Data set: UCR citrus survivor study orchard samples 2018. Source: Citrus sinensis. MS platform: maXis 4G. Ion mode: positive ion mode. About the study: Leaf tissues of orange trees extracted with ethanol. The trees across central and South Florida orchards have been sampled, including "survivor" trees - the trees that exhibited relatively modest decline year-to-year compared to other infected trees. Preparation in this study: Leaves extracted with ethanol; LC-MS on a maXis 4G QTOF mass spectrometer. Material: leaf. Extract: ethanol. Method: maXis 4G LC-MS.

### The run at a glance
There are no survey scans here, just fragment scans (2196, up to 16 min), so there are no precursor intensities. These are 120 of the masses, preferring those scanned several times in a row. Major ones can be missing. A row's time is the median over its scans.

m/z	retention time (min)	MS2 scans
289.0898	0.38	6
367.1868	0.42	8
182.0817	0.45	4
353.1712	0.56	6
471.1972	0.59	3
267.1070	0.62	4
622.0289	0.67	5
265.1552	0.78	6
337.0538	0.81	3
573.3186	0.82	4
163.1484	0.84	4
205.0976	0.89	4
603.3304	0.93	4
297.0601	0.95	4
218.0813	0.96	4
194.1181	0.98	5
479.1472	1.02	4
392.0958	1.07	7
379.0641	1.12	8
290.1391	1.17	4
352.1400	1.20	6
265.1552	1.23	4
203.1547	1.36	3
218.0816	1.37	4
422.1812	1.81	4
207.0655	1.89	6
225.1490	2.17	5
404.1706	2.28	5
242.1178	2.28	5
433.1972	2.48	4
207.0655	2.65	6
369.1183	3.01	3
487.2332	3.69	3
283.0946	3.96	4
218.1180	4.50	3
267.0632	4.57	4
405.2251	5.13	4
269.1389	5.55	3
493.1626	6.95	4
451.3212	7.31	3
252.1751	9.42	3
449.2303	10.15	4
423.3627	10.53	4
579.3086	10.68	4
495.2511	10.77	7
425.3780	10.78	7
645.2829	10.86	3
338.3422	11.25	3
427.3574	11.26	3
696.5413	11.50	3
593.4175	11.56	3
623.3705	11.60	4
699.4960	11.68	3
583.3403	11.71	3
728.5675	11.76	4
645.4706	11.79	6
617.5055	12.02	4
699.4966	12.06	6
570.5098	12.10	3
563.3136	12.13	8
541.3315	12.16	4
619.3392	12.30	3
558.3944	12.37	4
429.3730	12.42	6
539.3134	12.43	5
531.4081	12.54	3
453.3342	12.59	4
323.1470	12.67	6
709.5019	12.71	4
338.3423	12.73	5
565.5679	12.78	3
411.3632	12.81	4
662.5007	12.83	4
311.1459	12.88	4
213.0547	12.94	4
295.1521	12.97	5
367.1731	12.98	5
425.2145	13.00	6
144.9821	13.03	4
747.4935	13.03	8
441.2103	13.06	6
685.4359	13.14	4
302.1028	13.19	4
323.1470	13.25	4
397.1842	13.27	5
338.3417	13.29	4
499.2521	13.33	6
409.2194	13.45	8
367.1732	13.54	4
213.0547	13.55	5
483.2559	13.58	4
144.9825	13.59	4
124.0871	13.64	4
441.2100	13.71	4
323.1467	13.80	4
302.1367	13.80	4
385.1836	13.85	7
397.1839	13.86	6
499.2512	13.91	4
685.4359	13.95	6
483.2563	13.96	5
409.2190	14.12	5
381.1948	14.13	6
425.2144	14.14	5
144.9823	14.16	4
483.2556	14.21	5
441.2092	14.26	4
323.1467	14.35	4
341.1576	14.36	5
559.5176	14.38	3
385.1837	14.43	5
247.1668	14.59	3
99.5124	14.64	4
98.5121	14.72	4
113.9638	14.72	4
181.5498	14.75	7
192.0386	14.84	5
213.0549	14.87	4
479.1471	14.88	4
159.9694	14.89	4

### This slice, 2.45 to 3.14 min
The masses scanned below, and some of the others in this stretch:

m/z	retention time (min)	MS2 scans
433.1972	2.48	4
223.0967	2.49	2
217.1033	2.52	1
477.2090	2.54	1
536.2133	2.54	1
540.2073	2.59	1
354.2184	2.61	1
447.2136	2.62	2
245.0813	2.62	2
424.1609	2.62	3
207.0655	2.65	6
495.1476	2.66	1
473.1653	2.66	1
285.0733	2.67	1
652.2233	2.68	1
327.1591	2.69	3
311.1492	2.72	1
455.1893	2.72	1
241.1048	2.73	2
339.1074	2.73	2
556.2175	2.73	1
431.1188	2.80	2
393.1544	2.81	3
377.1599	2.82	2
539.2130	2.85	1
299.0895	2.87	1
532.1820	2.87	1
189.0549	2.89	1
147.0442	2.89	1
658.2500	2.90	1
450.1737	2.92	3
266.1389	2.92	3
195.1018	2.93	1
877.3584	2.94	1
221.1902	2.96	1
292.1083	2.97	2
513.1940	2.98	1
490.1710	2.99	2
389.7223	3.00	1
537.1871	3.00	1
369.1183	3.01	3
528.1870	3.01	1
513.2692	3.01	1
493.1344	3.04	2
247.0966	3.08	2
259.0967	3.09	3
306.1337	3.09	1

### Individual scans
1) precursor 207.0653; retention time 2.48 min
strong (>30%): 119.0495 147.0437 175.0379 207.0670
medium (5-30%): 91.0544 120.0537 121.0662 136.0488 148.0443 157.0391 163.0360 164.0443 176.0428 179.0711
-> Neutral losses: CO to 179.0711, CH4O to 175.0379, C2H4O2 to 147.0437. Small ions: 91.0544 C7H7+.

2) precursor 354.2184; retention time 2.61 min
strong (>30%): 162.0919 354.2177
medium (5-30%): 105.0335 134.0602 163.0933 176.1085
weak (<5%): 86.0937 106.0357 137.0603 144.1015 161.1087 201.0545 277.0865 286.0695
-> Tentatively N-[4-(3-benzamidopropylamino)butyl]benzamide, O=C(NCCCCNCCCNC(=O)c1ccccc1)c1ccccc1 (C21H27N3O2, [M+H]+). Estimated probability 0.70.
Chance of each structure for C21H27N3O2 [M+H]+: N-[4-(3-benzamidopropylamino)butyl]benzamide, O=C(NCCCCNCCCNC(=O)c1ccccc1)c1ccccc1: 70%; other: 30%
Annotated peaks: m/z 354.2177 C21H28N3O2+ (precursor); m/z 162.0919 C10H12NO+; m/z 134.0602 C8H8NO+; m/z 105.0335 C7H5O+

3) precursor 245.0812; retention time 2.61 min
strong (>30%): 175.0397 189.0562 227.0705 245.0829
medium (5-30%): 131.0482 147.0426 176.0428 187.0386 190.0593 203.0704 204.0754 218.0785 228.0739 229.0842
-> Neutral losses: H2O to 227.0705, C2H2O to 203.0704.

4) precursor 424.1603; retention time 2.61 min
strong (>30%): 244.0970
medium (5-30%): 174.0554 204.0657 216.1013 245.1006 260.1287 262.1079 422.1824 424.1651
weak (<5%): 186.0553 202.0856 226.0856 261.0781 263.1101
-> Ion C20H26NO9+, likely [M+H]+ of C20H25NO9; structure open. Estimated probability 0.95.
Annotated peaks: m/z 424.1651 C20H26NO9+ (precursor); m/z 262.1079 C14H16NO4+; m/z 260.1287 C15H18NO3+; m/z 244.0970 C14H14NO3+; m/z 226.0856 C14H12NO2+; m/z 216.1013 C13H14NO2+; m/z 204.0657 C11H10NO3+; m/z 202.0856 C12H12NO2+; m/z 186.0553 C11H8NO2+; m/z 174.0554 C10H8NO2+

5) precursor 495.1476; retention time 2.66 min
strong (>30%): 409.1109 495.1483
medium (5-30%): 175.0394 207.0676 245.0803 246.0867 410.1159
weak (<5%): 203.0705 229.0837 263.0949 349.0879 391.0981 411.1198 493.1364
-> Tentatively COc1cc(C=CC(=O)OCC2OC(OC(C)(C)C(=O)O)C(O)C(O)C2O)cc(OC)c1O or a related isomer (C21H28O12, [M+Na]+). Estimated probability 0.69.
Annotated peaks: m/z 495.1483 C21H28NaO12+ (precursor); m/z 409.1109 C17H22NaO10+ (loss of C4H6O2); m/z 246.0867 C12H15NaO4+•; m/z 245.0803 C14H13O4+; m/z 229.0837 C12H14NaO3+; m/z 203.0705 C12H11O3+; m/z 175.0394 C10H7O3+

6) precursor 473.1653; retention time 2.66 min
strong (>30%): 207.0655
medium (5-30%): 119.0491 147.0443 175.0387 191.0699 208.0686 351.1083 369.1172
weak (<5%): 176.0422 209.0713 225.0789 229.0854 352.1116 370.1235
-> Comes out with scan 5, and together they fit one molecule, C21H28O12, as [M+Na]+ there and [M+H]+ here. Tentatively COc1cc(C=CC(=O)OCC2OC(OC(C)(C)C(=O)O)C(O)C(O)C2O)cc(OC)c1O or a related isomer (C21H28O12, [M+H]+). Estimated probability 0.52.
Annotated peaks: m/z 369.1172 C17H21O9+; m/z 351.1083 C17H19O8+; m/z 207.0655 C11H11O4+; m/z 191.0699 C11H11O3+; m/z 175.0387 C10H7O3+; m/z 147.0443 C9H7O2+; m/z 119.0491 C8H7O+

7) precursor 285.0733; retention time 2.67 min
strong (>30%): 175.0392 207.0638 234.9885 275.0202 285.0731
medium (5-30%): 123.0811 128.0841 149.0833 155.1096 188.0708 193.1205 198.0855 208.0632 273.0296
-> Best ion formula, uncertain: C14H14NaO5+. This scan alone may not settle the call.

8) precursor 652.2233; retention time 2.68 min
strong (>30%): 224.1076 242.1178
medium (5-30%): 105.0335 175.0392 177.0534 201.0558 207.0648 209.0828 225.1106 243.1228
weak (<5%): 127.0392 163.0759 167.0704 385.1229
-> Best ion formula, uncertain: C30H38NO15+. Estimated probability 0.57.
Annotated peaks: m/z 242.1178 C15H16NO2+; m/z 224.1076 C15H14NO+; m/z 207.0648 C11H11O4+; m/z 201.0558 C12H9O3+; m/z 175.0392 C10H7O3+; m/z 163.0759 C10H11O2+; m/z 127.0392 C6H7O3+; m/z 105.0335 C7H5O+

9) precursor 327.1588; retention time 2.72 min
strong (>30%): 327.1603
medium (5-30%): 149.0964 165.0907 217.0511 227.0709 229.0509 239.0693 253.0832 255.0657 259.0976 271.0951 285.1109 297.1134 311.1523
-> Composition C20H23O4+; not identified further. This scan alone may not settle the call.

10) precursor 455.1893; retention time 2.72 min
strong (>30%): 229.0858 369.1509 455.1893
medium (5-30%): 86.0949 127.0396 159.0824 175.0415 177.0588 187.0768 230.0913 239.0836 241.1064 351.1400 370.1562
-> Best ion formula, uncertain: C20H32NaO10+. This scan alone may not settle the call.

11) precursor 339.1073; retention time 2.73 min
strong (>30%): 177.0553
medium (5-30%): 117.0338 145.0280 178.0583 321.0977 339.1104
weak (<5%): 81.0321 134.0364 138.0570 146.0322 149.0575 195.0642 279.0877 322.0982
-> Tentatively HY-N2723, COc1cc(C=CC(=O)OCC2OC(O)C(O)C(O)C2O)ccc1O or a related isomer (C16H20O9, [M+H-H2O]+). Estimated probability 0.51.
Chance of each structure for C16H20O9 [M+H-H2O]+: HY-N2723, COc1cc(C=CC(=O)OCC2OC(O)C(O)C(O)C2O)ccc1O: 19%; Feruloyl Hexoside, COc1cc(C=CC(=O)OC2OC(CO)C(O)C(O)C2O)ccc1O: 14%; other: 67%
Annotated peaks: m/z 339.1104 C16H19O8+ (precursor); m/z 321.0977 C16H17O7+ (loss of H2O); m/z 177.0553 C10H9O3+; m/z 145.0280 C9H5O2+; m/z 117.0338 C8H5O+

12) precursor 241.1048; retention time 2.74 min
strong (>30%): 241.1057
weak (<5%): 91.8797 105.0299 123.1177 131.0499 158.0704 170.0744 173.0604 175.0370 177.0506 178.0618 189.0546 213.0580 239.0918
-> No annotation.

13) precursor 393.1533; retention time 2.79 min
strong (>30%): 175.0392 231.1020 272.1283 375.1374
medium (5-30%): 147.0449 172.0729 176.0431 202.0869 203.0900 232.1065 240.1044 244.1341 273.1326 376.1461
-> Ion C20H25O8+, likely [M+H]+ of C20H24O8; structure open. This scan alone may not settle the call. Estimated probability 0.74.
Chance of each structure for C20H24O8 [M+H]+: CC(C)=CCc1c(OC2(O)C(CO)OCC(O)C2O)ccc2ccc(=O)oc12: 7%; CC(C)=CCc1cc2ccc(=O)oc2cc1OC1OC(CO)C(O)C(O)C1O: 5%; C=C(C)CCc1cc2ccc(=O)oc2cc1OC1OC(CO)C(O)C(O)C1O: 3%; CC(C)=CCc1c(OC2OC(CO)C(O)C(O)C2O)ccc2ccc(=O)oc12: 3%; CC(C)=CCc1ccc2oc(=O)c(OC3OC(CO)C(O)C(O)C3O)cc2c1: 3%; other: 79%
Annotated peaks: m/z 231.1020 C14H15O3+; m/z 175.0392 C10H7O3+; m/z 147.0449 C9H7O2+

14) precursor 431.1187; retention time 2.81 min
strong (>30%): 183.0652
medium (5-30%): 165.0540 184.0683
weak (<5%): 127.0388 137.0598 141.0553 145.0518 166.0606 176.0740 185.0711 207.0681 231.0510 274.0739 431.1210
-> Ion C18H23O12+, likely [M+H]+ of C18H22O12; structure open. Estimated probability 0.93.
Annotated peaks: m/z 183.0652 C9H11O4+; m/z 165.0540 C9H9O3+; m/z 141.0553 C7H9O3+

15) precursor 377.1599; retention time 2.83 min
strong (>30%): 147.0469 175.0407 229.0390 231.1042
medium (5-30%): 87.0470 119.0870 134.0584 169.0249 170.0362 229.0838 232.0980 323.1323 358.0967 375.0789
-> Best ion formula, uncertain: C20H25O7+. Much of the strong signal is not assigned to this ion.

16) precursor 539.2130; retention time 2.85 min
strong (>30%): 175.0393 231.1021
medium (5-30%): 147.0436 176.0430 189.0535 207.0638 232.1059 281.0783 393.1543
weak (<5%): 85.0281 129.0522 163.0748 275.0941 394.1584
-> Ion C26H35O12+, likely [M+H]+ of C26H34O12; structure open. Estimated probability 0.94.
Chance of each structure for C26H34O12 [M+H]+: CC(C)=CCc1c(OC2OC(COC3OC(C)C(O)C(O)C3O)C(O)C(O)C2O)ccc2ccc(=O)oc12 (in silico): 18%; other: 82%
Annotated peaks: m/z 393.1543 C20H25O8+; m/z 231.1021 C14H15O3+; m/z 175.0393 C10H7O3+; m/z 147.0436 C9H7O2+

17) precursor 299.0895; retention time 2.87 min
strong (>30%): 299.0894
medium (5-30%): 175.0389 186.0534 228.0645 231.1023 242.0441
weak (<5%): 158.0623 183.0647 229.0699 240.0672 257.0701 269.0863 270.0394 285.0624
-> Best ion formula, uncertain: C15H16NaO5+.

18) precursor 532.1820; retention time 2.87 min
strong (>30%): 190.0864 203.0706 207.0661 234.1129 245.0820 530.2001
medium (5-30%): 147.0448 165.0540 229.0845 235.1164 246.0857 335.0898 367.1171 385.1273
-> Best ion formula, uncertain: C26H30NO11+. Estimated probability 0.82.
Annotated peaks: m/z 385.1273 C21H21O7+; m/z 367.1171 C21H19O6+; m/z 245.0820 C14H13O4+; m/z 234.1129 C13H16NO3+; m/z 207.0661 C11H11O4+; m/z 203.0706 C12H11O3+; m/z 190.0864 C11H12NO2+; m/z 165.0540 C9H9O3+; m/z 147.0448 C9H7O2+

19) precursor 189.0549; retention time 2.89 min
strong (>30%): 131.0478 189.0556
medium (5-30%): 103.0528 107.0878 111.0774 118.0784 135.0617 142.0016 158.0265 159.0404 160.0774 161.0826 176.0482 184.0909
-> Composition C11H9O3+; not identified further. This scan alone may not settle the call.

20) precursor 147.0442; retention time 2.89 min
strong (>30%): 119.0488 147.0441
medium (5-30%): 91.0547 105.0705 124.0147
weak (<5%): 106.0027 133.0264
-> Composition C9H7O2+; not identified further. Estimated probability 1.00.
Annotated peaks: m/z 147.0441 C9H7O2+ (precursor); m/z 119.0488 C8H7O+ (loss of CO); m/z 91.0547 C7H7+ (loss of C2O2)

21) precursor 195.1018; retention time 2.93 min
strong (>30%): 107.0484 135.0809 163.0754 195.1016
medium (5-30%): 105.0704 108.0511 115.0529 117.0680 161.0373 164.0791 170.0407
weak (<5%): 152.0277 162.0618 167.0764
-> Composition C11H15O3+; not identified further. This scan alone may not settle the call. Estimated probability 0.95.
Chance of each structure for C11H14O3 [M+H]+: 2,6-Dimethoxy-4-(1-propenyl)phenol, CC=Cc1cc(OC)c(O)c(OC)c1: 6%; 3,4-dihydro-5-methoxy-2-methyl-2H-1-benzopyran-4-ol, COC1CC(C)Oc2cccc(O)c21: 5%; other: 89%
Annotated peaks: m/z 195.1016 C11H15O3+ (precursor); m/z 163.0754 C10H11O2+ (loss of CH4O); m/z 135.0809 C9H11O+ (loss of C2H4O2); m/z 107.0484 C7H7O+ (loss of C4H8O2); m/z 105.0704 C8H9+ (loss of C3H6O3)

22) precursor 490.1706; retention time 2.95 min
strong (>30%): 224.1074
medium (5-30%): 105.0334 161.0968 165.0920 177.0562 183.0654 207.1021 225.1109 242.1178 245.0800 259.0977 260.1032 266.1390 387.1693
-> Ion C24H28NO10+, likely [M+H]+ of C24H27NO10; structure open. This scan alone may not settle the call. Estimated probability 0.71.
Chance of each structure for C24H27NO10 [M+H]+: O=C(O)CC(=O)OCC1OC(OC(CNC(=O)c2ccccc2)c2ccccc2)C(O)C(O)C1O (in silico): 16%; other: 84%
Annotated peaks: m/z 266.1390 C14H20NO4+; m/z 259.0977 C15H15O4+; m/z 242.1178 C15H16NO2+; m/z 224.1074 C15H14NO+; m/z 207.1021 C12H15O3+; m/z 183.0654 C9H11O4+; m/z 165.0920 C10H13O2+; m/z 161.0968 C11H13O+; m/z 105.0334 C7H5O+

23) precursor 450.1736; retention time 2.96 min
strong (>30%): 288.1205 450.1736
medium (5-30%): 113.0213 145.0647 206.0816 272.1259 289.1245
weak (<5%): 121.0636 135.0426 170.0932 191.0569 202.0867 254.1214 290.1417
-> Ion C20H29NNaO9+, likely [M+Na]+ of C20H29NO9; structure open. Estimated probability 0.91.
Annotated peaks: m/z 450.1736 C20H29NNaO9+ (precursor); m/z 288.1205 C14H19NNaO4+; m/z 272.1259 C14H19NNaO3+; m/z 206.0816 C11H12NO3+; m/z 202.0867 C12H12NO2+; m/z 170.0932 C10H13NNa+; m/z 145.0647 C10H9O+; m/z 113.0213 C3H6NaO3+

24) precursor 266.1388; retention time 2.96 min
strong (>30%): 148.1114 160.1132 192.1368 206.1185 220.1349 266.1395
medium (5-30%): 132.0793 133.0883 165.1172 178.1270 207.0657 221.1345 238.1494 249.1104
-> Composition C14H20NO4+; not identified further. This scan alone may not settle the call.

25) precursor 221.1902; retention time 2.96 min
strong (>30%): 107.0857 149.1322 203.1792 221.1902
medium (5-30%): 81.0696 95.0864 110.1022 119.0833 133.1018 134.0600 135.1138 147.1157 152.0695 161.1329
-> Ion C15H25O+, likely [M+H]+ of C15H24O; structure open. Estimated probability 0.91.
Annotated peaks: m/z 221.1902 C15H25O+ (precursor); m/z 203.1792 C15H23+ (loss of H2O); m/z 161.1329 C12H17+ (loss of C3H8O); m/z 149.1322 C11H17+ (loss of C4H8O); m/z 133.1018 C10H13+ (loss of C5H12O); m/z 107.0857 C8H11+; m/z 95.0864 C7H11+; m/z 81.0696 C6H9+

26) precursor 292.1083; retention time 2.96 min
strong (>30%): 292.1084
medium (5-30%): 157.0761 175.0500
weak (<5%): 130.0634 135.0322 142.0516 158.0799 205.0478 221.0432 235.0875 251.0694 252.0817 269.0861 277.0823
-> Best ion formula, uncertain: C17H14N3O2+. This scan alone may not settle the call. Estimated probability 0.76.
Annotated peaks: m/z 292.1084 C17H14N3O2+ (precursor); m/z 251.0694 C14H9N3O2+•; m/z 175.0500 C9H7N2O2+; m/z 157.0761 C10H9N2+

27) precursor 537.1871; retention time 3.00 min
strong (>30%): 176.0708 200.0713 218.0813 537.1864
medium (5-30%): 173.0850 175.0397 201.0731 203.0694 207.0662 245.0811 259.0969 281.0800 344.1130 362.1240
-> No annotation.

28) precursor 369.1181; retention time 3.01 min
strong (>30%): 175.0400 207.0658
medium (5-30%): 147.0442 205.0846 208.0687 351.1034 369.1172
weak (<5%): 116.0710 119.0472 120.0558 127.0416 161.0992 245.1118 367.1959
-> Ion C17H21O9+, likely [M+H]+ of C17H20O9; structure open. Estimated probability 0.98.
Chance of each structure for C17H22O10 [M+H-H2O]+: Sinapoylhexoside, COc1cc(C=CC(=O)OC2OC(CO)C(O)C(O)C2O)cc(OC)c1O: 14%; other: 86%
Annotated peaks: m/z 369.1172 C17H21O9+ (precursor); m/z 207.0658 C11H11O4+; m/z 175.0400 C10H7O3+; m/z 147.0442 C9H7O2+

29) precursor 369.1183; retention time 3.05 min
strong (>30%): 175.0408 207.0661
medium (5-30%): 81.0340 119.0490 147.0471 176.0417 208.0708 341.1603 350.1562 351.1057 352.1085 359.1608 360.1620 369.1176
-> Ion C17H21O9+, likely [M+H]+ of C17H20O9; structure open.

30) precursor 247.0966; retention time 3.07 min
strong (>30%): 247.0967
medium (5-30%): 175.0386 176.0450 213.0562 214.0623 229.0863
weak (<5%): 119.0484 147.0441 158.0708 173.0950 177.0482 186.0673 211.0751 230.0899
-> Putatively Marmesin (C14H14O4, [M+H]+): CC(C)(O)C1Cc2cc3ccc(=O)oc3cc2O1.
Annotated peaks: m/z 247.0967 C14H15O4+ (precursor); m/z 229.0863 C14H13O3+ (loss of H2O); m/z 214.0623 C13H10O3+•; m/z 211.0751 C14H11O2+ (loss of 2 H2O); m/z 175.0386 C10H7O3+ (loss of C4H8O); m/z 147.0441 C9H7O2+; m/z 119.0484 C8H7O+

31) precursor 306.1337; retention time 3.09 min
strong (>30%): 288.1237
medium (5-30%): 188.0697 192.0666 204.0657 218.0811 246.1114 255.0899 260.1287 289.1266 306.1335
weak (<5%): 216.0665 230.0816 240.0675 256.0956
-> Ion C16H20NO5+, likely [M+H]+ of C16H19NO5; structure open. Estimated probability 0.98. Class: Quinolines and derivatives.
Chance of each structure for C16H19NO5 [M+H]+: COc1c(CC(=O)C(C)(C)O)c(=O)n(C)c2c(O)cccc12 (in silico): 9%; zanthodioline, COc1cccc2c3c(c(=O)n(C)c12)C(O)C(O)C(C)(C)O3: 5%; other: 86%
Annotated peaks: m/z 306.1335 C16H20NO5+ (precursor); m/z 288.1237 C16H18NO4+ (loss of H2O); m/z 260.1287 C15H18NO3+ (loss of CH2O2); m/z 230.0816 C13H12NO3+ (loss of C3H8O2); m/z 218.0811 C12H12NO3+ (loss of C4H8O2); m/z 204.0657 C11H10NO3+; m/z 192.0666 C10H10NO3+

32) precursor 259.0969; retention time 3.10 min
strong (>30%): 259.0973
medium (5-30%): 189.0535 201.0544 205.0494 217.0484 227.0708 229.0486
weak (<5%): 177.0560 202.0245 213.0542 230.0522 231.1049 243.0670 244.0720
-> Neutral losses: CH4O to 227.0708, C2H6O to 213.0542.

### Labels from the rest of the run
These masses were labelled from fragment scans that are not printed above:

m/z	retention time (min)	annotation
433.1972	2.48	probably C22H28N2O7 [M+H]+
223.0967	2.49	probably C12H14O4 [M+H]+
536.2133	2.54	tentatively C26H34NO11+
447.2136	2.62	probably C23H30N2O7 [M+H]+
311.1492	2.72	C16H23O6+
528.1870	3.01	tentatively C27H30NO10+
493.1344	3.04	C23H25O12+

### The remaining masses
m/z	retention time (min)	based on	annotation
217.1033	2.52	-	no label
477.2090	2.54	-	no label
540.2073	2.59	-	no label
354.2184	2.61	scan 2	tentatively N-[4-(3-benzamidopropylamino)butyl]benzamide, C21H27N3O2 [M+H]+
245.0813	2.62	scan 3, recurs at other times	no label (perhaps background, or a peak's tail)
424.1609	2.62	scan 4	probably C20H25NO9 [M+H]+
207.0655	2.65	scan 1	no label
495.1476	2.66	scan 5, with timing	probably [M+Na]+ of the molecule that gives 473.1653 (C21H28O12)
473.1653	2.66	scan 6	tentatively COc1cc(C=CC(=O)OCC2OC(OC(C)(C)C(=O)O)C(O)C(O)C2O)cc(OC)c1O or an isomer, C21H28O12 [M+H]+
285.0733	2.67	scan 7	tentatively C14H14NaO5+
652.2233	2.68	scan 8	tentatively C30H38NO15+
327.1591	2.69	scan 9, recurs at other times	probably C20H23O4+ (perhaps background, or a peak's tail)
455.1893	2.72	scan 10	tentatively C20H32NaO10+
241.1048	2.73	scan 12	no label
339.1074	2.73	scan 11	tentatively HY-N2723 or an isomer, C16H20O9 [M+H-H2O]+
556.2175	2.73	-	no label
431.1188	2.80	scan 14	probably C18H22O12 [M+H]+
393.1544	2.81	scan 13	probably C20H24O8 [M+H]+
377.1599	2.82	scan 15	tentatively C20H25O7+ (the spectrum may be mixed)
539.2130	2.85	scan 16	probably C26H34O12 [M+H]+
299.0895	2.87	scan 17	tentatively C15H16NaO5+
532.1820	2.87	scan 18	tentatively C26H30NO11+
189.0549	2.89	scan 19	probably C11H9O3+
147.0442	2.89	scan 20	C9H7O2+
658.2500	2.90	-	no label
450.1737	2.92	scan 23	probably C20H29NO9 [M+Na]+
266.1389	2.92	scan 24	probably C14H20NO4+
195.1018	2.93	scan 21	probably C11H15O3+
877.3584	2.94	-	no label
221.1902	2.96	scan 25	probably C15H24O [M+H]+
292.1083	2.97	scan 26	tentatively C17H14N3O2+
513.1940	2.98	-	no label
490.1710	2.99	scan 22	probably C24H27NO10 [M+H]+
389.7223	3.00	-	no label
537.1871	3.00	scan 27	no label
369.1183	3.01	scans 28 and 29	probably C17H20O9 [M+H]+
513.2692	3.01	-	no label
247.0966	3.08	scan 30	putatively Marmesin, C14H14O4 [M+H]+
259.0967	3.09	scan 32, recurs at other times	no label (perhaps background, or a peak's tail)
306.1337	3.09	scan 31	probably C16H19NO5 [M+H]+

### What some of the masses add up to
- At 2.66 min, 2 masses probably come from one molecule, tentatively COc1cc(C=CC(=O)OCC2OC(OC(C)(C)C(=O)O)C(O)C(O)C2O)cc(OC)c1O or an isomer (C21H28O12): 473.1653 [M+H]+ and 495.1476 [M+Na]+.